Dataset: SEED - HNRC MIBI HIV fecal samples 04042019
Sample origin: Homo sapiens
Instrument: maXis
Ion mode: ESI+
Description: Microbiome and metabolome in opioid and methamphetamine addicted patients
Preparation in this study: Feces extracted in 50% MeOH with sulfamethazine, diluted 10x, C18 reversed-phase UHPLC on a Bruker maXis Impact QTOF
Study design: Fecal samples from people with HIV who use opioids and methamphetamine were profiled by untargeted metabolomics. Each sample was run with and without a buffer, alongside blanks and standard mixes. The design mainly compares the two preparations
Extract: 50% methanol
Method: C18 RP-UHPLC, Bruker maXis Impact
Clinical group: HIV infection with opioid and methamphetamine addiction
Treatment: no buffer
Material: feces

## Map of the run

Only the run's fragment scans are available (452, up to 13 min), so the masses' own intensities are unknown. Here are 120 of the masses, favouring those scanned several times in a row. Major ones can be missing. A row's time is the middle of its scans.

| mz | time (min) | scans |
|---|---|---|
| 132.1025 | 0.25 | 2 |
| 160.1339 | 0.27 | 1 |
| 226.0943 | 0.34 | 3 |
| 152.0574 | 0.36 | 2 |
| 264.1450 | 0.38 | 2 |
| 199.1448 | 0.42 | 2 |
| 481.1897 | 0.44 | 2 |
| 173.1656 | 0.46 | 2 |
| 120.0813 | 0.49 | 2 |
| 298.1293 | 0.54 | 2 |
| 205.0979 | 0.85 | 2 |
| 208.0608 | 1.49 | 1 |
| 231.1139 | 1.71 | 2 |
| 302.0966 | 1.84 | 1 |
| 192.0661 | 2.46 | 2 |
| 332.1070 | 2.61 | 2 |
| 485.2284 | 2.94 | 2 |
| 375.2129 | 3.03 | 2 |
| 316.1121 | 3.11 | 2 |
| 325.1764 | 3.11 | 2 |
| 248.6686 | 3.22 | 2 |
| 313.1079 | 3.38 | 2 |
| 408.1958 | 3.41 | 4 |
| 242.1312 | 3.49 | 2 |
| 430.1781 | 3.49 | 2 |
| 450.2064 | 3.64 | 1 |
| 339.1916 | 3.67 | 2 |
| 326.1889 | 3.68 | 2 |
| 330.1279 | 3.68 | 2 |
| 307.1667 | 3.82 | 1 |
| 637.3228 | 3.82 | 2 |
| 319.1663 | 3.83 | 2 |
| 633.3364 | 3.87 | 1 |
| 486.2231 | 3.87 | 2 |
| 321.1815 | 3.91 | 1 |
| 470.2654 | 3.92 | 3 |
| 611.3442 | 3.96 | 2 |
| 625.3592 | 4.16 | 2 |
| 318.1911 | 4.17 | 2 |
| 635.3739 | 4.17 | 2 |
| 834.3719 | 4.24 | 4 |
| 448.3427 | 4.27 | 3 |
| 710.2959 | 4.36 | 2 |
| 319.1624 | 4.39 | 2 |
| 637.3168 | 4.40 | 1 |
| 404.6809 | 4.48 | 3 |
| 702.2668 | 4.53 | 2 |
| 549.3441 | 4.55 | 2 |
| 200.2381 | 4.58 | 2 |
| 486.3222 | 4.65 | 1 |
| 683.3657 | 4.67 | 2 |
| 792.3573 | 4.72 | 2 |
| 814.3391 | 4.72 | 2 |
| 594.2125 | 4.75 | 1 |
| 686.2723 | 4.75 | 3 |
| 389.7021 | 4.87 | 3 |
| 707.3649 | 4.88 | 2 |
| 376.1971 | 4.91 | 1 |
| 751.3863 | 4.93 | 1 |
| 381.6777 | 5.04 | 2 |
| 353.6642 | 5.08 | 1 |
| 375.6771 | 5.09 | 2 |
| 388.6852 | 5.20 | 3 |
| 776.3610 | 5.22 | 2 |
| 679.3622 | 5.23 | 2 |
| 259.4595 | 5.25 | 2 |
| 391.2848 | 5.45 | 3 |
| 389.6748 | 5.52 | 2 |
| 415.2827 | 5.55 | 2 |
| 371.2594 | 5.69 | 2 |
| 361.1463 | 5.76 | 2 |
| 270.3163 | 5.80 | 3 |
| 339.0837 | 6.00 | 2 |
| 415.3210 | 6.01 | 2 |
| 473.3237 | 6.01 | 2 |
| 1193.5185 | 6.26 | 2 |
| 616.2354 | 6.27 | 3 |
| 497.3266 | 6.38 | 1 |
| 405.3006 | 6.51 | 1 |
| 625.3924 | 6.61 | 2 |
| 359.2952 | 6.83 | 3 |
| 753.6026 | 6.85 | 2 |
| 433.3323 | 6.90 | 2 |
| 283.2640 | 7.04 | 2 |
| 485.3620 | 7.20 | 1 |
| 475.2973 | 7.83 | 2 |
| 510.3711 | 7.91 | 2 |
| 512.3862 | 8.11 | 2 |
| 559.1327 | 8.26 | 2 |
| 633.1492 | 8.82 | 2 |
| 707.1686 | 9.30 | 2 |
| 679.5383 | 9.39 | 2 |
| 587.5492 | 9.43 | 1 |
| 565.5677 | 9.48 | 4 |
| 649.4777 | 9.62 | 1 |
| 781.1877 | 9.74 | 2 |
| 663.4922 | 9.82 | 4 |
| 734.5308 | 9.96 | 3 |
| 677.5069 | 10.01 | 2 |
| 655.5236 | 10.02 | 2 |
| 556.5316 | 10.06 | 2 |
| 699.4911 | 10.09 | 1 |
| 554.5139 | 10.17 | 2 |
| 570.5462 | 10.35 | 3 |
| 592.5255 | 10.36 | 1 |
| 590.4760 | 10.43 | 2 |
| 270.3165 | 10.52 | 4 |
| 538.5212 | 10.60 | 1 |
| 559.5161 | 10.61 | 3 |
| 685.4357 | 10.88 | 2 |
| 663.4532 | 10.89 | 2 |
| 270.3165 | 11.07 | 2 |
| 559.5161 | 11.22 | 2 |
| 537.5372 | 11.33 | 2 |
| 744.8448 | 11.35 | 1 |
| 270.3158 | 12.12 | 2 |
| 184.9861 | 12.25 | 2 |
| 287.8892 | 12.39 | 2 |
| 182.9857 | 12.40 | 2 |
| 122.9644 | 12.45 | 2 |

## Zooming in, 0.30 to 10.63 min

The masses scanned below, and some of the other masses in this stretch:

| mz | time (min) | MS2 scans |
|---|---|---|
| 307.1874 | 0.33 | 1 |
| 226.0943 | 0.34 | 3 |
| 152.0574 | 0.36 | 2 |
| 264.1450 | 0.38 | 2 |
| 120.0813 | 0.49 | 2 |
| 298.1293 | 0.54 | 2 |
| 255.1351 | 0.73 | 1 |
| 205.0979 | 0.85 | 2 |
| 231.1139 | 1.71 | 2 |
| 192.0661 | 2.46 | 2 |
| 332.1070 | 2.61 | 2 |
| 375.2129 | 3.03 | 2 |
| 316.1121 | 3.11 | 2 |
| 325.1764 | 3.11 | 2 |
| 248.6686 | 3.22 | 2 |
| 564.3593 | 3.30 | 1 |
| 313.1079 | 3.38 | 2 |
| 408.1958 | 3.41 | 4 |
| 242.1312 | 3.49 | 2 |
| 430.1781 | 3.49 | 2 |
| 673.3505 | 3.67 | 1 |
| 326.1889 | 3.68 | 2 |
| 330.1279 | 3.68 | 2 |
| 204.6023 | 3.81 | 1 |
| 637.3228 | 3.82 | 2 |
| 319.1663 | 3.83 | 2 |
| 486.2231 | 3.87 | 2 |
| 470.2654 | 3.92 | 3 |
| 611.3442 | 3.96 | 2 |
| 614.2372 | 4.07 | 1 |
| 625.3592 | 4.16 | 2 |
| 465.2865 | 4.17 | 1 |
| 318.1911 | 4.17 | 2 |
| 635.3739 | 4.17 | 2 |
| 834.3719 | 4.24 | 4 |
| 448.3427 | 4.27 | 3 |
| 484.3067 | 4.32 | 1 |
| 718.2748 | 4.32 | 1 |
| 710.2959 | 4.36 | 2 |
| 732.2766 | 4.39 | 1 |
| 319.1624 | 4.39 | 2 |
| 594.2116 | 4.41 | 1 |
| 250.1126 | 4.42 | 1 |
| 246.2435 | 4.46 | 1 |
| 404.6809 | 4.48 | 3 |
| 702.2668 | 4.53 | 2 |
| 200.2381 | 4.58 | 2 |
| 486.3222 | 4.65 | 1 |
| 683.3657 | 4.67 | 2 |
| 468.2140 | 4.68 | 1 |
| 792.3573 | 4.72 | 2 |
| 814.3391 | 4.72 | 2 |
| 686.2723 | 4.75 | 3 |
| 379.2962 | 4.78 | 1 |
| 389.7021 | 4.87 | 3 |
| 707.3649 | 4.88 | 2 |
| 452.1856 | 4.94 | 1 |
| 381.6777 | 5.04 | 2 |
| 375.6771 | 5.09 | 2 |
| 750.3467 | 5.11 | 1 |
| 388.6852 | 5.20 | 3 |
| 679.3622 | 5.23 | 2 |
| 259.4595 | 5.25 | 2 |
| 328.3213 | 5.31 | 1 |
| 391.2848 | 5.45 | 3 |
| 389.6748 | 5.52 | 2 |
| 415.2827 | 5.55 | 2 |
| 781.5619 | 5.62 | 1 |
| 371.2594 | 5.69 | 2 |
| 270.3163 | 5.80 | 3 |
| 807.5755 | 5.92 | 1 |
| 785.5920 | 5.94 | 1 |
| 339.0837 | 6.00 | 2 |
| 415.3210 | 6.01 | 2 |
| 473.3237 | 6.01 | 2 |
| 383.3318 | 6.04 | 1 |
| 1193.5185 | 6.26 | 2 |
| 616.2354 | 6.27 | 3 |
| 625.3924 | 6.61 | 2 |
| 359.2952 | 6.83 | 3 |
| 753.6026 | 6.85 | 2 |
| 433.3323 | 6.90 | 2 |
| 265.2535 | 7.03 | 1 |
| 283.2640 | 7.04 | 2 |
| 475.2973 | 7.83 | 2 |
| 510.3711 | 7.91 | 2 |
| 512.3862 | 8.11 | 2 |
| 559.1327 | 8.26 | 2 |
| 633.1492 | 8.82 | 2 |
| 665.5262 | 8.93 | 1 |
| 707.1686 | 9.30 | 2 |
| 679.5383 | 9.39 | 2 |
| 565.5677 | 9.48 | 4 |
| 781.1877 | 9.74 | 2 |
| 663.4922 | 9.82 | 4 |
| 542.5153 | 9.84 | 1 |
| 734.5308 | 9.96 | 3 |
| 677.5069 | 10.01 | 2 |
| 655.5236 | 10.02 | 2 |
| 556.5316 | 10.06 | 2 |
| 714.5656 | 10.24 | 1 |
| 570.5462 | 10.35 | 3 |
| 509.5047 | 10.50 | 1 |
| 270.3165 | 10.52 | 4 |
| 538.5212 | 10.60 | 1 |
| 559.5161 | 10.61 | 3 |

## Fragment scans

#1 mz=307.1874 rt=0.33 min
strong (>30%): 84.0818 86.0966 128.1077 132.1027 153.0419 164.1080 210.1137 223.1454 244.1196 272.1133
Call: Likely formula C13H26N2O6 ([M+H]+, ion C13H27N2O6+). This scan alone may not settle the call.
Peak formulas, by exact mass:
- m/z 84.0818 C5H10N+
- m/z 86.0966 C5H12N+
- m/z 128.1077 C7H14NO+
- m/z 132.1027 C6H14NO2+
- m/z 153.0419 C7H7NO3+•
- m/z 164.1080 C10H14NO+
- m/z 210.1137 C11H16NO3+
- m/z 223.1454 C12H19N2O2+
- m/z 244.1196 C11H18NO5+
Chance of each structure for C13H26N2O6 [M+H]+:
- 0.14 CC(=O)NCCCCCNCC(=O)C(O)C(O)C(O)CO (in silico)
- 0.05 CC(=O)NCCCCCNC(C=O)C(O)C(O)C(O)CO (in silico)
- 0.81 other

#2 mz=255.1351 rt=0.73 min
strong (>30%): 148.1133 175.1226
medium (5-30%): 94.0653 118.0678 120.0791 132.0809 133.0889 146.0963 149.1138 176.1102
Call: Likely formula C12H18N2O4 ([M+H]+, ion C12H19N2O4+).
Peak formulas, by exact mass:
- m/z 94.0653 C6H8N+
- m/z 132.0809 C9H10N+
- m/z 133.0889 C9H11N+•
- m/z 146.0963 C10H12N+
- m/z 148.1133 C10H14N+

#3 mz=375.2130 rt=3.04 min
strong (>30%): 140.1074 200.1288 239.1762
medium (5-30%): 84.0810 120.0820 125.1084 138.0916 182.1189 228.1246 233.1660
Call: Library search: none. Candidate ion formulas, none certain: C17H31N2O7+ 0.34. Fragments with one fitting formula: 125.1084 C7H13N2+, 120.0820 C8H10N+, 84.0810 C5H10N+.

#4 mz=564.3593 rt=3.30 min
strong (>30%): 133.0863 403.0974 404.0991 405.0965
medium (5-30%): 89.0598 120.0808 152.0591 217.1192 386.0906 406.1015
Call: Ion formula probably C24H54NO13+. Much of the strong signal is not assigned to this ion.

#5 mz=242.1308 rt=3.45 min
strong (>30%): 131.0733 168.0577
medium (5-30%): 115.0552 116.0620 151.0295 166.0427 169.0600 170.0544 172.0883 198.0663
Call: Tentatively threo-Dihydrobupropion, CC(NC(C)(C)C)C(O)c1cccc(Cl)c1 (C13H20ClNO, [M+H]+).
Peak formulas, by exact mass:
- m/z 115.0552 C9H7+
- m/z 116.0620 C9H8+•
- m/z 168.0577 C9H11ClN+ loss of C4H10O
Chance of each structure for C13H20ClNO [M+H]+:
- 0.68 threo-Dihydrobupropion, CC(NC(C)(C)C)C(O)c1cccc(Cl)c1
- 0.32 other

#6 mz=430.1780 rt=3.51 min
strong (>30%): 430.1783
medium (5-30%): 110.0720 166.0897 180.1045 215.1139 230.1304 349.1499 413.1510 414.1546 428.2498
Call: Tentatively CC(C)(O)CN(CC(O)C(N)Cc1ccccc1)S(=O)(=O)c1ccc(N)cc1 (C20H29N3O4S, [M+Na]+). Another ion of the same compound would help confirm this.
Peak formulas, by exact mass:
- m/z 110.0720 C5H8N3+
- m/z 166.0897 C6H16NO2S+
- m/z 349.1499 C19H25O4S+ loss of CH4N3Na
- m/z 413.1510 C20H26N2NaO4S+ loss of NH3
- m/z 430.1783 precursor

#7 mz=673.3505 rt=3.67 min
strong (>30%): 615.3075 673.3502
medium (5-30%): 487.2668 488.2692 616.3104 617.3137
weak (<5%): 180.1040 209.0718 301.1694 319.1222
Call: Ion formula probably C35H50N6NaO4S+. Another ion of the same compound would help confirm this.

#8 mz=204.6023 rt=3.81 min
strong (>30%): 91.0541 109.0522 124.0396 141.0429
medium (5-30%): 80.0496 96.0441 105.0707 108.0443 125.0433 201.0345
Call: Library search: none. No confident formula.

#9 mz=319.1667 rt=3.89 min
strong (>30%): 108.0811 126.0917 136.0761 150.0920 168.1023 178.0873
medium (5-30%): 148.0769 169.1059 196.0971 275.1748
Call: Ion formula probably C17H23N2O4+.
Peak formulas, by exact mass:
- m/z 108.0811 C7H10N+
- m/z 126.0917 C7H12NO+
- m/z 136.0761 C8H10NO+
- m/z 148.0769 C9H10NO+
- m/z 150.0920 C9H12NO+
- m/z 168.1023 C9H14NO2+
- m/z 178.0873 C10H12NO2+
- m/z 196.0971 C10H14NO3+

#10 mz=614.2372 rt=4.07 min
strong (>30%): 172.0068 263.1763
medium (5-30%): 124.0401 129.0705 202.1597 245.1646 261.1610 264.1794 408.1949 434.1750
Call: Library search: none. No confident formula. Fragments with one fitting formula: 129.0705 C10H9+, 124.0401 C6H6NO2+.

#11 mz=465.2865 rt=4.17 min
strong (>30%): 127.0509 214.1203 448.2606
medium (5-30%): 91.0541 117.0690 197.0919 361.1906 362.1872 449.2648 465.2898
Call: Ion formula C27H37N4O3+; adduct and structure open.
Peak formulas, by exact mass:
- m/z 91.0541 C7H7+
- m/z 127.0509 C5H7N2O2+
- m/z 197.0919 C9H13N2O3+
- m/z 214.1203 C9H16N3O3+
- m/z 361.1906 C23H25N2O2+
- m/z 362.1872 C22H24N3O2+
- m/z 448.2606 C27H34N3O3+ loss of NH3
- m/z 465.2898 precursor

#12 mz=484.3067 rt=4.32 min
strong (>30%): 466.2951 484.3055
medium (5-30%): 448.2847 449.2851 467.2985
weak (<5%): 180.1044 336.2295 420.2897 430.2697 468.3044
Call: Likely formula C29H41NO5 ([M+H]+, ion C29H42NO5+).
Peak formulas, by exact mass:
- m/z 420.2897 C28H38NO2+ loss of CH2O2 + H2O
- m/z 448.2847 C29H38NO3+ loss of 2 H2O
- m/z 466.2951 C29H40NO4+ loss of H2O
- m/z 484.3055 precursor
Chance of each structure for C29H41NO5 [M+H]+:
- 0.13 CC1CC(=O)C2CC(=O)C3C(C)(CC45OC(=O)CC3(C)C4(C)CCC34CC(C)CC(CN35)O4)C2C1 (in silico)
- 0.06 C=C1CC2C(CC(=O)C3C2(C)CC24OC(=O)CC3(C)C2(C)CCC23CC(C)CC(CN24)O3)CC1O
- 0.81 other

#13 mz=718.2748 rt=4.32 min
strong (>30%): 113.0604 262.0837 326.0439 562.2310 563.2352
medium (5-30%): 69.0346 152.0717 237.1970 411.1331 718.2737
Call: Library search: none. No confident formula. Fragments with one fitting formula: 152.0717 C8H10NO2+, 113.0604 C6H9O2+, 69.0346 C4H5O+.

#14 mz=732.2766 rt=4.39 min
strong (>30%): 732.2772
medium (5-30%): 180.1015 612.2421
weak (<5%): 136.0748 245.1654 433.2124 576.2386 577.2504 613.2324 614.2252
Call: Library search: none. No confident formula.

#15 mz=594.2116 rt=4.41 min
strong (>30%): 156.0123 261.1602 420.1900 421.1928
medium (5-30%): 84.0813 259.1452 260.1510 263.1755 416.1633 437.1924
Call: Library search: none. No confident formula. Fragments with one fitting formula: 84.0813 C5H10N+. Possible markers: 84.0813 (lysine or pipecolate immonium).

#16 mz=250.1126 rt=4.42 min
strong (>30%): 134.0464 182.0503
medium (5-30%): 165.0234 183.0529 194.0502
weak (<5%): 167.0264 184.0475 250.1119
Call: Likely formula C11H15N5S ([M+H]+, ion C11H16N5S+).
Peak formulas, by exact mass:
- m/z 134.0464 C5H4N5+
- m/z 165.0234 C6H5N4S+ loss of C5H11N
- m/z 182.0503 C6H8N5S+ loss of C5H8
- m/z 194.0502 C7H8N5S+ loss of C4H8
- m/z 250.1119 precursor
Chance of each structure for C11H15N5S [M+H]+:
- 0.34 N-(3-methylbut-2-enyl)-2-methylsulfanyl-7H-purin-6-amine, CSc1nc(NCC=C(C)C)c2[nH]cnc2n1
- 0.66 other

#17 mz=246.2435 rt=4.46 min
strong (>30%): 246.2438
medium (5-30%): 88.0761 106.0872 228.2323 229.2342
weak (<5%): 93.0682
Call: Ion formula C14H32NO2+; adduct and structure open.
Peak formulas, by exact mass:
- m/z 228.2323 C14H30NO+ loss of H2O
- m/z 246.2438 precursor

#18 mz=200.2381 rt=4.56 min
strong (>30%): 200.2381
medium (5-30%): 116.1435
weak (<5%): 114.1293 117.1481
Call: Ion formula C13H30N+; adduct and structure open.
Peak formulas, by exact mass:
- m/z 116.1435 C7H18N+ loss of C6H12
- m/z 200.2381 precursor

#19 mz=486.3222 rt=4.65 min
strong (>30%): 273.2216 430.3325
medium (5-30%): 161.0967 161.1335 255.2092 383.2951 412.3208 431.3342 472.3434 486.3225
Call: Ion formula probably C29H44NO5+. This scan alone may not settle the call.
Peak formulas, by exact mass:
- m/z 161.0967 C11H13O+
- m/z 161.1335 C12H17+
- m/z 273.2216 C19H29O+
- m/z 383.2951 C26H39O2+
- m/z 412.3208 C27H42NO2+ loss of C2H2O3
- m/z 430.3325 C27H44NO3+ loss of C2O2
- m/z 486.3225 precursor

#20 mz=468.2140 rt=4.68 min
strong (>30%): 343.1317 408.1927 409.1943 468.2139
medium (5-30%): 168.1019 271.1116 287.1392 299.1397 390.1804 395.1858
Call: Likely formula C25H29N3O6 ([M+H]+, ion C25H30N3O6+).
Peak formulas, by exact mass:
- m/z 168.1019 C9H14NO2+
- m/z 287.1392 C16H19N2O3+
- m/z 299.1397 C17H19N2O3+
- m/z 343.1317 C18H19N2O5+
- m/z 390.1804 C20H26N2O6+•
- m/z 395.1858 C24H27O5+ loss of CH3N3O
- m/z 408.1927 C23H26N3O4+ loss of C2H4O2
- m/z 468.2139 precursor
Chance of each structure for C25H29N3O6 [M+H]+:
- 0.10 CCC1=C(C)C(=Cc2[nH]c(C=C3NC(=O)C(C)=C3CCC(=O)O)c(CCC(=O)O)c2C)NC1=O (in silico)
- 0.03 CCC1=C(C)C(=O)NC1=Cc1[nH]c(C=C2NC(=O)C(C)=C2CCC(=O)O)c(CCC(=O)O)c1C (in silico)
- 0.87 other

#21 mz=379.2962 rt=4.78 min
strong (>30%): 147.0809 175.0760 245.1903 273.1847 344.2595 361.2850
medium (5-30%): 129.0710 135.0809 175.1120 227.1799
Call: Likely formula C22H38N2O3 ([M+H]+, ion C22H39N2O3+).
Peak formulas, by exact mass:
- m/z 129.0710 C10H9+
- m/z 135.0809 C9H11O+
- m/z 147.0809 C10H11O+
- m/z 175.0760 C11H11O2+
- m/z 175.1120 C12H15O+
- m/z 245.1903 C17H25O+
- m/z 344.2595 C22H34NO2+ loss of H2O + NH3
- m/z 361.2850 C22H37N2O2+ loss of H2O

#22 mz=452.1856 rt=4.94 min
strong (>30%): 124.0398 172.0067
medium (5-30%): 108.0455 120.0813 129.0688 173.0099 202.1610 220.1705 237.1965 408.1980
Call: Ion formula probably C21H30N3O6S+.
Peak formulas, by exact mass:
- m/z 108.0455 C6H6NO+
- m/z 120.0813 C8H10N+
- m/z 124.0398 C6H6NO2+
- m/z 172.0067 C6H6NO3S+
- m/z 220.1705 C14H22NO+
- m/z 237.1965 C14H25N2O+
- m/z 408.1980 C20H30N3O4S+ loss of CO2

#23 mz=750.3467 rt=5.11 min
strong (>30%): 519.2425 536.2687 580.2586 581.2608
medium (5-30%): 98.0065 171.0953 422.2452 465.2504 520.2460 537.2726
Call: Likely formula C38H51N7O5S2 ([M+H]+, ion C38H52N7O5S2+). Class: Carboxylic acids and derivatives.
Peak formulas, by exact mass:
- m/z 98.0065 C4H4NS+
- m/z 171.0953 C8H15N2S+
Chance of each structure for C38H51N7O5S2 [M+H]+:
- 0.47 CC(C)c1nc(CN(C)C(=O)NC(CCNCCO)C(=O)NC(CCC(Cc2ccccc2)NC(=O)OCc2cncs2)Cc2ccccc2)cs1
- 0.53 other

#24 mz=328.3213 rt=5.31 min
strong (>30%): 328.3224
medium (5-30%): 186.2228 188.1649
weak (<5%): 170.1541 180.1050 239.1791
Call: Ion formula C20H42NO2+; adduct and structure open.
Peak formulas, by exact mass:
- m/z 170.1541 C10H20NO+
- m/z 186.2228 C12H28N+
- m/z 188.1649 C10H22NO2+
- m/z 328.3224 precursor

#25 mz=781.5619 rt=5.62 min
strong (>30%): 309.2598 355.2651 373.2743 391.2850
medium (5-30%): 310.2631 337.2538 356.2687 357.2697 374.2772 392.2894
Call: Ion formula C48H77O8+; adduct and structure open.
Peak formulas, by exact mass:
- m/z 309.2598 C23H33+
- m/z 337.2538 C24H33O+
- m/z 355.2651 C24H35O2+
- m/z 373.2743 C24H37O3+
- m/z 391.2850 C24H39O4+

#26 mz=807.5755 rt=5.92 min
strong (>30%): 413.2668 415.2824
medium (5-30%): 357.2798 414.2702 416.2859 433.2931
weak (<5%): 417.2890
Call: Ion formula C48H80NaO8+; adduct and structure open.
Peak formulas, by exact mass:
- m/z 357.2798 C24H37O2+
- m/z 413.2668 C24H38NaO4+
- m/z 415.2824 C24H40NaO4+

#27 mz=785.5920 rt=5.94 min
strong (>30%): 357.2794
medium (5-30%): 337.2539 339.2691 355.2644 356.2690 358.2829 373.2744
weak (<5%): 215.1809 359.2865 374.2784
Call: Ion formula C48H81O8+; adduct and structure open.
Peak formulas, by exact mass:
- m/z 337.2539 C24H33O+
- m/z 339.2691 C24H35O+
- m/z 355.2644 C24H35O2+
- m/z 357.2794 C24H37O2+
- m/z 373.2744 C24H37O3+

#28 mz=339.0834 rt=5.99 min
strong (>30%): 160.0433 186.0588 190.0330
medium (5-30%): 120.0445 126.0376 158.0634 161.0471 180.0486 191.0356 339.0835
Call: Formula C15H18N2O3S2, ion [M+H]+. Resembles Pyochelin Methyl Ester (COC(=O)C1CSC(C2CSC(c3ccccc3O)=N2)N1C) but not peak for peak; possibly an isomer.
Peak formulas, by exact mass:
- m/z 120.0445 C7H6NO+
- m/z 126.0376 C6H8NS+
- m/z 158.0634 C7H12NOS+
- m/z 160.0433 C6H10NO2S+
- m/z 180.0486 C9H10NOS+
- m/z 186.0588 C8H12NO2S+
- m/z 190.0330 C10H8NOS+
- m/z 339.0835 precursor

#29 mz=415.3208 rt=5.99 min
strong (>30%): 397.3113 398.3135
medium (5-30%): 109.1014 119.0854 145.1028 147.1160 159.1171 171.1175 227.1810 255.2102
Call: Ion formula C27H43O3+; adduct and structure open. May be an in-source fragment.
Peak formulas, by exact mass:
- m/z 109.1014 C8H13+
- m/z 119.0854 C9H11+
- m/z 159.1171 C12H15+
- m/z 171.1175 C13H15+
- m/z 227.1810 C17H23+
- m/z 397.3113 C27H41O2+ loss of H2O

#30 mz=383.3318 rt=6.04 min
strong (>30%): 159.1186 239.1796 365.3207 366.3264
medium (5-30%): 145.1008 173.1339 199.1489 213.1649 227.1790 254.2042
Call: Likely formula C27H46O3 ([M+H-2H2O]+, ion C27H43O+).
Peak formulas, by exact mass:
- m/z 145.1008 C11H13+
- m/z 173.1339 C13H17+
- m/z 199.1489 C15H19+
- m/z 213.1649 C16H21+
- m/z 239.1796 C18H23+
- m/z 254.2042 C19H26+•
- m/z 365.3207 C27H41+ loss of H2O

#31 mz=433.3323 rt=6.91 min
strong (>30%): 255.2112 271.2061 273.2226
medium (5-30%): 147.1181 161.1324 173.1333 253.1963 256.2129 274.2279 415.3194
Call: Likely formula C27H44O4 ([M+H]+, ion C27H45O4+).
Peak formulas, by exact mass:
- m/z 147.1181 C11H15+
- m/z 161.1324 C12H17+
- m/z 173.1333 C13H17+
- m/z 255.2112 C19H27+
- m/z 271.2061 C19H27O+
- m/z 273.2226 C19H29O+

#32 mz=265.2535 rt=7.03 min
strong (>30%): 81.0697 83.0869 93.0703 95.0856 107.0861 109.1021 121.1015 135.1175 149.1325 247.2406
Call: Ion formula C18H33O+; adduct and structure open.
Peak formulas, by exact mass:
- m/z 81.0697 C6H9+
- m/z 93.0703 C7H9+
- m/z 95.0856 C7H11+
- m/z 107.0861 C8H11+
- m/z 109.1021 C8H13+
- m/z 121.1015 C9H13+
- m/z 135.1175 C10H15+
- m/z 149.1325 C11H17+

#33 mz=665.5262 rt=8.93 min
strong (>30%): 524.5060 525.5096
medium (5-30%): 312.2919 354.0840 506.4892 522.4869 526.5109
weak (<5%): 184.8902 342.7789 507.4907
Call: Likely formula C35H73N2O7P ([M+H]+, ion C35H74N2O7P+).
Peak formulas, by exact mass:
- m/z 312.2919 C19H38NO2+
- m/z 507.4907 C32H63N2O2+
- m/z 524.5060 C33H66NO3+

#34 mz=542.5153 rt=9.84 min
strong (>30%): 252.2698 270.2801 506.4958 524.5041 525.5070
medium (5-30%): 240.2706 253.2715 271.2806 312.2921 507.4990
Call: Likely formula C33H67NO4 ([M+H]+, ion C33H68NO4+).
Peak formulas, by exact mass:
- m/z 240.2706 C16H34N+
- m/z 252.2698 C17H34N+
- m/z 270.2801 C17H36NO+
- m/z 312.2921 C19H38NO2+
- m/z 506.4958 C33H64NO2+ loss of 2 H2O
- m/z 524.5041 C33H66NO3+ loss of H2O

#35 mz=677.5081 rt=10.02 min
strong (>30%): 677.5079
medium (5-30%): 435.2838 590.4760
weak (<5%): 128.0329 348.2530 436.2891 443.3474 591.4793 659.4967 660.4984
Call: Likely formula C37H70N2O7 ([M+Na]+, ion C37H70N2NaO7+).
Peak formulas, by exact mass:
- m/z 128.0329 C3H7NNaO3+
- m/z 435.2838 C22H40N2NaO5+
- m/z 590.4760 C34H65NNaO5+ loss of C3H5NO2
- m/z 659.4967 C37H68N2NaO6+ loss of H2O
- m/z 677.5079 precursor
Chance of each structure for C37H70N2O7 [M+Na]+:
- 0.48 CC(C)CCCCCCCCCCCC(=O)OC(CCCCCCCCCCCC(C)C)CC(=O)NCC(=O)NC(CO)C(=O)O
- 0.07 NAGlySer 15:0/17:0, CCCCCCCCCCCCCCC(=O)OC(CCCCCCCC)CCCCCCCC(=O)NCC(=O)NC(CO)C(=O)O
- 0.05 CCCC(C)CCCCCCCCCC(CC(=O)NCC(=O)NC(CO)C(=O)O)OC(=O)CCCCCCCCCCCC(C)C
- 0.40 other

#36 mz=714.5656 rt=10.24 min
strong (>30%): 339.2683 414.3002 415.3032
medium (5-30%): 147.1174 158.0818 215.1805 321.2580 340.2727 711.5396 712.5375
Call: Likely formula C44H75NO6 ([M+H]+, ion C44H76NO6+).
Peak formulas, by exact mass:
- m/z 147.1174 C11H15+
- m/z 158.0818 C7H12NO3+
- m/z 215.1805 C16H23+
- m/z 321.2580 C24H33+
- m/z 339.2683 C24H35O+
- m/z 414.3002 C26H40NO3+
Chance of each structure for C44H75NO6 [M+H]+:
- 0.14 CCCCCCCCC=CCCCCCCCC(=O)OC1CCC2(C)C(CCC3C2CC(O)C2(C)C(C(C)CCC(=O)NCC(=O)O)CCC32)C1 (in silico)
- 0.86 other

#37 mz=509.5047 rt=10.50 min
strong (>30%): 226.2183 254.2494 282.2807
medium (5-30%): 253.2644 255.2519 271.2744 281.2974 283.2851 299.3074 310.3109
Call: Likely formula C32H64N2O2 ([M+H]+, ion C32H65N2O2+). Class: Fatty Acyls.
Peak formulas, by exact mass:
- m/z 226.2183 C14H28NO+
- m/z 253.2644 C16H33N2+
- m/z 254.2494 C16H32NO+
- m/z 271.2744 C16H35N2O+
- m/z 281.2974 C18H37N2+
- m/z 282.2807 C18H36NO+
- m/z 299.3074 C18H39N2O+
- m/z 310.3109 C20H40NO+
Chance of each structure for C32H64N2O2 [M+H]+:
- 0.50 N-[2-(tetradecanoylamino)ethyl]hexadecanamide, CCCCCCCCCCCCCCCC(=O)NCCNC(=O)CCCCCCCCCCCCC
- 0.50 other

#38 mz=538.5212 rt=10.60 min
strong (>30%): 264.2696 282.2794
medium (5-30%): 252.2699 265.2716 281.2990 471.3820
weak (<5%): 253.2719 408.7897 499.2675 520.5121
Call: [M+H]+ of Cer 18:1;O2/16:0, C34H67NO3 (rule-based lipid annotation).
Peak formulas, by exact mass:
- m/z 252.2699 C17H34N+
- m/z 264.2696 C18H34N+
- m/z 282.2794 C18H36NO+
- m/z 520.5121 C34H66NO2+ loss of H2O

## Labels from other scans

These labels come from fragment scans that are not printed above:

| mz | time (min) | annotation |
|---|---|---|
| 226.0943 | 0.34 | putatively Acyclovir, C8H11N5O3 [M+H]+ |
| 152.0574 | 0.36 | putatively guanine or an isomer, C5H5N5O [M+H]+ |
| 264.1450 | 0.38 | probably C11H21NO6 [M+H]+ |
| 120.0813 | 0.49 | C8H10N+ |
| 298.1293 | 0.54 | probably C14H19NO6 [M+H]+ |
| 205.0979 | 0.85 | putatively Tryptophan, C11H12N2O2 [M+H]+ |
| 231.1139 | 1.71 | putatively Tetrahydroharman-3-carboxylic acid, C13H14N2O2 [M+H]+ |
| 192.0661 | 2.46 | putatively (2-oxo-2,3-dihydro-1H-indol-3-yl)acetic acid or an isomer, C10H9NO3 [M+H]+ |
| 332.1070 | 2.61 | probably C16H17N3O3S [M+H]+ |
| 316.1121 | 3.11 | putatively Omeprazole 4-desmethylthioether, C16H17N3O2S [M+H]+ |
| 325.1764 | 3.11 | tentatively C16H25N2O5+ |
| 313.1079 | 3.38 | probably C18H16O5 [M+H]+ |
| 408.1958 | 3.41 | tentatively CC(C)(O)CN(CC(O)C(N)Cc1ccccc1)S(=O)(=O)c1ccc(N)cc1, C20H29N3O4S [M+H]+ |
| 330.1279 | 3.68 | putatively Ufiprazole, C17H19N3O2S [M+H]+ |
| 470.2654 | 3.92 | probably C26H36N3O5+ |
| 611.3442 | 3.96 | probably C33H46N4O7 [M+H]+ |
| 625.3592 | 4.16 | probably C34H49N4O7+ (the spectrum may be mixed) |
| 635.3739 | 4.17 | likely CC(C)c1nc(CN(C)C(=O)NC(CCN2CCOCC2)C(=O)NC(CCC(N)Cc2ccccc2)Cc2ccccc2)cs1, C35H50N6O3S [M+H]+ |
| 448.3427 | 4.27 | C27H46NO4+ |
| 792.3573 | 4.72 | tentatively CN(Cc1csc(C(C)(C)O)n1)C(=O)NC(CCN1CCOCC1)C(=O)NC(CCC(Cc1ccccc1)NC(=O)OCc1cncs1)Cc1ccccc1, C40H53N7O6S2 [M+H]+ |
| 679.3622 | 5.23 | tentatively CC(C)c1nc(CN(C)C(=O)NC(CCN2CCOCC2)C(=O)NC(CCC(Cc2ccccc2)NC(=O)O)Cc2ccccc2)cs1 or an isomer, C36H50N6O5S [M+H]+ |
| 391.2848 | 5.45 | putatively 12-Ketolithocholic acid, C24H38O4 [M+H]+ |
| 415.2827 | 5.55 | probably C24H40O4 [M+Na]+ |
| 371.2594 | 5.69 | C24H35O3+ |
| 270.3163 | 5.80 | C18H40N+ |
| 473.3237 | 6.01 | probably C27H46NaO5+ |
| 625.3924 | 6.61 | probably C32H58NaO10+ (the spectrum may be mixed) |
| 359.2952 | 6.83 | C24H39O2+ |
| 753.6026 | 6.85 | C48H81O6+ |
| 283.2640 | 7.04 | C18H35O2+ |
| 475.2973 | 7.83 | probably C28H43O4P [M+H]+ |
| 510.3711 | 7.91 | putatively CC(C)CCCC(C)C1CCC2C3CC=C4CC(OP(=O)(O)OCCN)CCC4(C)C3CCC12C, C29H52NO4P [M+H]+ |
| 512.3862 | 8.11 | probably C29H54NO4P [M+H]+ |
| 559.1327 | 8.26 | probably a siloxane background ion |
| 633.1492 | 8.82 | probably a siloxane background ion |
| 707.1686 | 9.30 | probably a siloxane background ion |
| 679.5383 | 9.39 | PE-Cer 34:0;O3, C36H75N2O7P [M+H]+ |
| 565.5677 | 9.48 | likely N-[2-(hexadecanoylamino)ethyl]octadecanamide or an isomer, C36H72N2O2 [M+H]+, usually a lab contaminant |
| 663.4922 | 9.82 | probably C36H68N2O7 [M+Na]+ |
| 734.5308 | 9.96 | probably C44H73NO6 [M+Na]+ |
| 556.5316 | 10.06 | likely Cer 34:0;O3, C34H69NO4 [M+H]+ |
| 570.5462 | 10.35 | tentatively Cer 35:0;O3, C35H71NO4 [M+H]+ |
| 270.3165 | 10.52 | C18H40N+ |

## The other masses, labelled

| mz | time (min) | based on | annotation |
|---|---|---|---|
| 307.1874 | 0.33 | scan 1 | probably C13H26N2O6 [M+H]+ |
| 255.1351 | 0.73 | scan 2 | probably C12H18N2O4 [M+H]+ |
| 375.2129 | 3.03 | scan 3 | unlabelled |
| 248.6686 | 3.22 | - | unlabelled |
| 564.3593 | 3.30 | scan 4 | tentatively C24H54NO13+ (the spectrum may be mixed) |
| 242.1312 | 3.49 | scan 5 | tentatively threo-Dihydrobupropion, C13H20ClNO [M+H]+ |
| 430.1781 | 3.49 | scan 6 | tentatively CC(C)(O)CN(CC(O)C(N)Cc1ccccc1)S(=O)(=O)c1ccc(N)cc1, C20H29N3O4S [M+Na]+ |
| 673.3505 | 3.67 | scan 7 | tentatively C35H50N6NaO4S+ |
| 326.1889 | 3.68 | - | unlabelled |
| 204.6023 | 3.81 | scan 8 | unlabelled |
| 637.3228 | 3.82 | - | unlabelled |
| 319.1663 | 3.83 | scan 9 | tentatively C17H23N2O4+ |
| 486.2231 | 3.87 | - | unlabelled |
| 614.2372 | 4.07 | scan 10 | unlabelled |
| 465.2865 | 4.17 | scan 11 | C27H37N4O3+ |
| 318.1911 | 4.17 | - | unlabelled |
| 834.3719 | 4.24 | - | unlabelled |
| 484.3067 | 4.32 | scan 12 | probably C29H41NO5 [M+H]+ |
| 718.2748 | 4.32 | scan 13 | unlabelled |
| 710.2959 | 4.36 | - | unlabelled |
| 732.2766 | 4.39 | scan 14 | unlabelled |
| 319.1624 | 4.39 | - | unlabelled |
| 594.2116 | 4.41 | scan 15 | unlabelled |
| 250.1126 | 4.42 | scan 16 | probably C11H15N5S [M+H]+ |
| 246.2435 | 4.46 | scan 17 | C14H32NO2+ |
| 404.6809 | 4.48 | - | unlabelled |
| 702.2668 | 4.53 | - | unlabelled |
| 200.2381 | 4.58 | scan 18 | C13H30N+ |
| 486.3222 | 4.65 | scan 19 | tentatively C29H44NO5+ |
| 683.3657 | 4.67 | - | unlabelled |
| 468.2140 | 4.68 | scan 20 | probably C25H29N3O6 [M+H]+ |
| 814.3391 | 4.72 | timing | probably [M+Na]+ of the molecule that gives 792.3573 (C40H53N7O6S2) |
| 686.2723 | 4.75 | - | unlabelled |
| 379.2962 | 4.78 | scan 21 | probably C22H38N2O3 [M+H]+ |
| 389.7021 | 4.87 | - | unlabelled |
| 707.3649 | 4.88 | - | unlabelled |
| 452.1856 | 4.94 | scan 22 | tentatively C21H30N3O6S+ |
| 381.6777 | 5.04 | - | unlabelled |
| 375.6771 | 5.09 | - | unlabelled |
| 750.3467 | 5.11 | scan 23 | probably C38H51N7O5S2 [M+H]+ |
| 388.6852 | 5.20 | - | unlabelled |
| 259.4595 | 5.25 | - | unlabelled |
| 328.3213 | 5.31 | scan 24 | C20H42NO2+ |
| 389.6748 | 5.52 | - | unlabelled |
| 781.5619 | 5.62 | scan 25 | C48H77O8+ |
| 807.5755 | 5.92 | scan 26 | C48H80NaO8+ |
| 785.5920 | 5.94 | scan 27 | C48H81O8+ |
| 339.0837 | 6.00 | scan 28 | tentatively Pyochelin Methyl Ester or an isomer, C15H18N2O3S2 [M+H]+ |
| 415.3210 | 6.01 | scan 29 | probably C27H43O3+ |
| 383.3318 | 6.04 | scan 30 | probably C27H46O3 [M+H-2H2O]+ |
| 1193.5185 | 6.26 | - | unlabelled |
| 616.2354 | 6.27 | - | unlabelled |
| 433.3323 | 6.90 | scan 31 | probably C27H44O4 [M+H]+ |
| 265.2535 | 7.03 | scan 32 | C18H33O+ |
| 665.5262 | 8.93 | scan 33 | probably C35H73N2O7P [M+H]+ |
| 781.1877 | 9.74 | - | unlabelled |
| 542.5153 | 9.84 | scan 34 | probably C33H67NO4 [M+H]+ |
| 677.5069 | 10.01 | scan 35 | probably C37H70N2O7 [M+Na]+ |
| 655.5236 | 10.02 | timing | probably [M+H]+ of the molecule that gives 677.5069 (C37H70N2O7) |
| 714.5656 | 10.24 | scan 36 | probably C44H75NO6 [M+H]+ |
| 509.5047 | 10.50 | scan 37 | probably C32H64N2O2 [M+H]+ |
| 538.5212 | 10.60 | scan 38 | Cer 18:1;O2/16:0, C34H67NO3 [M+H]+ |
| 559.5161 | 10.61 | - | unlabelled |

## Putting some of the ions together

- At 4.72 min, 2 masses probably come from one molecule, tentatively CN(Cc1csc(C(C)(C)O)n1)C(=O)NC(CCN1CCOCC1)C(=O)NC(CCC(Cc1ccccc1)NC(=O)OCc1cncs1)Cc1ccccc1 (C40H53N7O6S2): 792.3573 [M+H]+ and 814.3391 [M+Na]+.
- At 10.01 min, 2 masses probably come from one molecule, C37H70N2O7: 677.5069 [M+Na]+ and 655.5236 [M+H]+.